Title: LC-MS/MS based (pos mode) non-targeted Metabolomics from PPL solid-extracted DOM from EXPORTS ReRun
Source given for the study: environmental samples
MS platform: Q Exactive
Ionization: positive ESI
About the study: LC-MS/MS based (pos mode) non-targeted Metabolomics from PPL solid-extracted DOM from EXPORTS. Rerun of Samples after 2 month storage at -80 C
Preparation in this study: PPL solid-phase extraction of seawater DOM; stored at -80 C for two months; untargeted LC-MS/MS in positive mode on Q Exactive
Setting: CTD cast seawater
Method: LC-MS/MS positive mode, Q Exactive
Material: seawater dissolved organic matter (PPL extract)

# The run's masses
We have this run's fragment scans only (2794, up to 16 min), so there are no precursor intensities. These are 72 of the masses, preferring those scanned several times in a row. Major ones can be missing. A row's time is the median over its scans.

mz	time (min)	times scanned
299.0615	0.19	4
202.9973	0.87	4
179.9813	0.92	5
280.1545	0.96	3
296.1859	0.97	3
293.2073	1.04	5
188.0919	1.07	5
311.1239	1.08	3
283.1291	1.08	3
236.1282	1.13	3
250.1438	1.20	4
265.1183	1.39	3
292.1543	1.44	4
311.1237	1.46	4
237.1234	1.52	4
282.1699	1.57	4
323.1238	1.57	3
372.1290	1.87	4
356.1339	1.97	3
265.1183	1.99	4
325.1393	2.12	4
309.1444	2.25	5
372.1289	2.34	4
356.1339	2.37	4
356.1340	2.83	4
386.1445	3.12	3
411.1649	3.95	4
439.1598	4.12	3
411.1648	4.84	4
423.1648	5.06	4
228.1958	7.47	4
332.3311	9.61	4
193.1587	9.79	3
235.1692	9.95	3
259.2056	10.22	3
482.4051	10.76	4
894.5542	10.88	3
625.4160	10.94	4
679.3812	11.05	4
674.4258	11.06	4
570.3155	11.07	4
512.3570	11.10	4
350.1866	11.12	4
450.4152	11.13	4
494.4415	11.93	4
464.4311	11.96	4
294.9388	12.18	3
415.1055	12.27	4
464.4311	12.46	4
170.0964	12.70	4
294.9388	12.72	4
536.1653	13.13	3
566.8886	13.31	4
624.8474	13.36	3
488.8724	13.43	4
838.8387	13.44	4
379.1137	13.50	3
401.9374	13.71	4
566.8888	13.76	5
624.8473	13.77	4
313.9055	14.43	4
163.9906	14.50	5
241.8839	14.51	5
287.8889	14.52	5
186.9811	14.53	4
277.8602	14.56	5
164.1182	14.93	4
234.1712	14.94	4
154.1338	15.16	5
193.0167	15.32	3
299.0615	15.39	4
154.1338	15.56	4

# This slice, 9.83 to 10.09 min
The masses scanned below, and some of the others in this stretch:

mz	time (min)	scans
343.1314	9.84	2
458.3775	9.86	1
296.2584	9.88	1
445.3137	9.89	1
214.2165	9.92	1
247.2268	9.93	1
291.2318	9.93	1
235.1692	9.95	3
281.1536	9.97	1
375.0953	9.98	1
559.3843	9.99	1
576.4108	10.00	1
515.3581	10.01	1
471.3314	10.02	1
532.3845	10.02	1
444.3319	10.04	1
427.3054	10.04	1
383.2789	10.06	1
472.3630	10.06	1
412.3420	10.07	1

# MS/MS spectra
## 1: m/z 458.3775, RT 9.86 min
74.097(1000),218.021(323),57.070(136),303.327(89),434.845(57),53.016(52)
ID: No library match. No formula scored well. By mass alone: 74.097 C4H12N+, 57.070 C4H9+.

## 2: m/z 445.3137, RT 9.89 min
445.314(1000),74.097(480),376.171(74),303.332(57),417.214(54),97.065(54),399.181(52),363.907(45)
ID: The ion is C22H46NaO7+. Another ion of the same compound would help confirm this.

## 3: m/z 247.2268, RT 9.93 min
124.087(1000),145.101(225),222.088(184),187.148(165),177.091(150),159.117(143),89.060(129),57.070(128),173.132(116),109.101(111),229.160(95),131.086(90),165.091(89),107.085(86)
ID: The ion is C14H31O3+. This scan alone may not settle the call.

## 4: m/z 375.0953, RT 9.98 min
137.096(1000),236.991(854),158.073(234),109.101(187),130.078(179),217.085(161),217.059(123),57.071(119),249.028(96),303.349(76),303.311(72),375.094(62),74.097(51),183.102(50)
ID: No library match. No formula scored well. By mass alone: 137.096 C9H13O+, 109.101 C8H13+, 74.097 C4H12N+.

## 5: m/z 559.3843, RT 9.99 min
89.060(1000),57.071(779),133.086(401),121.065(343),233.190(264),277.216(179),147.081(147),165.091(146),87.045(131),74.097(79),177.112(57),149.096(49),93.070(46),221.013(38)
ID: [M+H]+ of C30H54O9, probably Anapoe-X-114, CC(C)(C)CC(C)(C)c1ccc(OCCOCCOCCOCCOCCOCCOCCOCCO)cc1. Class: Benzene and substituted derivatives.
Structure candidates for C30H54O9 [M+H]+, most likely first:
  0.70 Anapoe-X-114, CC(C)(C)CC(C)(C)c1ccc(OCCOCCOCCOCCOCCOCCOCCOCCO)cc1
  0.30 something else
Annotated peaks:
  277.216: C18H29O2+ from *CCOCCOc1ccc(C(C)(C)CC(C)(C)C)cc1
  233.190: C16H25O+ from *CCOc1ccc(C(C)(C)CC(C)(C)C)cc1
  165.091: C10H13O2+
  149.096: C10H13O+
  147.081: C10H11O+
  133.086: C6H13O3+ from *CCOCCOCCO
  121.065: C8H9O+
  93.070: C7H9+
  89.060: C4H9O2+ from *CCOCCO
  87.045: C4H7O2+
  57.071: C4H9+ from *C(C)(C)C

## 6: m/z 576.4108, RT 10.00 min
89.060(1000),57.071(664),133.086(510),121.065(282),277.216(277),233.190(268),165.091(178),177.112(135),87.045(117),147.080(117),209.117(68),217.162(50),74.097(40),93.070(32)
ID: Appears at about the same time as scan 5, and the two masses fit one molecule, C30H54O9, as [M+H]+ there and [M+NH4]+ here. [M+NH4]+ of C30H54O9; best candidate, uncertain: Anapoe-X-114, CC(C)(C)CC(C)(C)c1ccc(OCCOCCOCCOCCOCCOCCOCCOCCO)cc1.
Structure candidates for C30H54O9 [M+NH4]+, most likely first:
  0.53 Anapoe-X-114, CC(C)(C)CC(C)(C)c1ccc(OCCOCCOCCOCCOCCOCCOCCOCCO)cc1
  0.11 CCCCCCCCc1ccc(OCCOCCOCCOCCOCCOCCOCCOCCO)cc1
  0.36 something else
Annotated peaks:
  277.216: C18H29O2+
  233.190: C16H25O+
  209.117: C12H17O3+
  177.112: C8H17O4+
  165.091: C10H13O2+
  147.080: C10H11O+
  133.086: C6H13O3+
  121.065: C8H9O+
  89.060: C4H9O2+
  87.045: C4H7O2+
  57.071: C4H9+

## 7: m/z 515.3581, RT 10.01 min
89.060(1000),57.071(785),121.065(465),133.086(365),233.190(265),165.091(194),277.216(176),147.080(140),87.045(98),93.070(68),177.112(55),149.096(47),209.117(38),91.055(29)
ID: [M+H]+ of C28H50O8, probably CC(C)(C)CC(C)(C)c1ccc(OCCOCCOCCOCCOCCOCCOCCO)cc1. Class: Benzene and substituted derivatives.
Structure candidates for C28H50O8 [M+H]+, most likely first:
  0.72 CC(C)(C)CC(C)(C)c1ccc(OCCOCCOCCOCCOCCOCCOCCO)cc1
  0.28 something else
Annotated peaks:
  277.216: C18H29O2+ from *CCOCCOc1ccc(C(C)(C)CC(C)(C)C)cc1
  233.190: C16H25O+ from *CCOc1ccc(C(C)(C)CC(C)(C)C)cc1
  165.091: C10H13O2+
  149.096: C10H13O+
  147.080: C10H11O+
  121.065: C8H9O+
  93.070: C7H9+
  87.045: C4H7O2+
  57.071: C4H9+ from *C(C)(C)C

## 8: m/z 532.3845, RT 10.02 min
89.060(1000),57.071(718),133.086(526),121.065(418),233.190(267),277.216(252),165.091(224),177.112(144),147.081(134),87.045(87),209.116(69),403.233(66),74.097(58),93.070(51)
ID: Comes out with scan 7, and the two masses fit one molecule, C28H50O8, as [M+H]+ there and [M+NH4]+ here. [M+NH4]+ of C28H50O8, probably CC(C)(C)CC(C)(C)c1ccc(OCCOCCOCCOCCOCCOCCOCCO)cc1. Class: Benzene and substituted derivatives.
Structure candidates for C28H50O8 [M+NH4]+, most likely first:
  0.78 CC(C)(C)CC(C)(C)c1ccc(OCCOCCOCCOCCOCCOCCOCCO)cc1
  0.22 something else
Annotated peaks:
  403.233: C20H35O8+ from *c1ccc(OCCOCCOCCOCCOCCOCCOCCO)cc1
  233.190: C16H25O+ from *CCOc1ccc(C(C)(C)CC(C)(C)C)cc1
  165.091: C10H13O2+
  147.081: C10H11O+
  121.065: C8H9O+
  93.070: C7H9+
  87.045: C4H7O2+
  57.071: C4H9+ from *C(C)(C)C

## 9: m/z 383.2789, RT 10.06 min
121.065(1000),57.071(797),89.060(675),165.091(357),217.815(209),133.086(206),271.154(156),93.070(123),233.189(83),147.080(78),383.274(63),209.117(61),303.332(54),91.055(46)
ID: [M+H]+ of C22H38O5, probably Triton X-45(n=4), CC(C)(C)CC(C)(C)c1ccc(OCCOCCOCCOCCO)cc1. Class: Benzene and substituted derivatives.
Structure candidates for C22H38O5 [M+H]+, most likely first:
  0.76 Triton X-45(n=4), CC(C)(C)CC(C)(C)c1ccc(OCCOCCOCCOCCO)cc1
  0.24 something else
Annotated peaks:
  271.154: C14H23O5+ from *c1ccc(OCCOCCOCCOCCO)cc1
  165.091: C10H13O2+
  147.080: C10H11O+
  121.065: C8H9O+
  93.070: C7H9+
  91.055: C7H7+
  57.071: C4H9+ from *C(C)(C)C

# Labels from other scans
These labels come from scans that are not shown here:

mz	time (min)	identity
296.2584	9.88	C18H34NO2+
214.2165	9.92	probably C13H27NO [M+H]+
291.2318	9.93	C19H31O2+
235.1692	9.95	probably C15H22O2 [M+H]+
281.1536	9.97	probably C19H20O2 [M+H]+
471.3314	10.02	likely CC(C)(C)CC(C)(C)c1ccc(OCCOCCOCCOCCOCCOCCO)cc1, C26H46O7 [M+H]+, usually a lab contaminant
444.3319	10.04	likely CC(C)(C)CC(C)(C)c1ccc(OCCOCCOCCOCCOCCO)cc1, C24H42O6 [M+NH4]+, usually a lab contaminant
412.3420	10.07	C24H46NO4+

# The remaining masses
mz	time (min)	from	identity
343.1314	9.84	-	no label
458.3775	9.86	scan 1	no label
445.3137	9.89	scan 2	probably C22H46NaO7+
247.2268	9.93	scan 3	probably C14H31O3+
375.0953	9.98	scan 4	no label
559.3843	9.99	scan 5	likely Anapoe-X-114, C30H54O9 [M+H]+, usually a lab contaminant
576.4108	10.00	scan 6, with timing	probably [M+NH4]+ of the molecule that gives 559.3843 (likely Anapoe-X-114), usually a lab contaminant
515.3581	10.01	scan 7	likely CC(C)(C)CC(C)(C)c1ccc(OCCOCCOCCOCCOCCOCCOCCO)cc1, C28H50O8 [M+H]+, usually a lab contaminant
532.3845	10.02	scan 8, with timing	probably [M+NH4]+ of the molecule that gives 515.3581 (C28H50O8), usually a lab contaminant
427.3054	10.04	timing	probably [M+H]+ of the molecule that gives 444.3319 (likely CC(C)(C)CC(C)(C)c1ccc(OCCOCCOCCOCCOCCO)cc1), usually a lab contaminant
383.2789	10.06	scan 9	likely Triton X-45(n=4), C22H38O5 [M+H]+, usually a lab contaminant
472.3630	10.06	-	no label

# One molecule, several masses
- At 9.99 min, 2 masses probably come from one molecule, likely Anapoe-X-114 (C30H54O9), usually a lab contaminant: 559.3843 [M+H]+ and 576.4108 [M+NH4]+.
- At 10.01 min, 2 masses probably come from one molecule, likely CC(C)(C)CC(C)(C)c1ccc(OCCOCCOCCOCCOCCOCCOCCO)cc1 (C28H50O8), usually a lab contaminant: 515.3581 [M+H]+ and 532.3845 [M+NH4]+.
- At 10.04 min, 2 masses probably come from one molecule, likely CC(C)(C)CC(C)(C)c1ccc(OCCOCCOCCOCCOCCO)cc1 (C24H42O6), usually a lab contaminant: 444.3319 [M+NH4]+ and 427.3054 [M+H]+.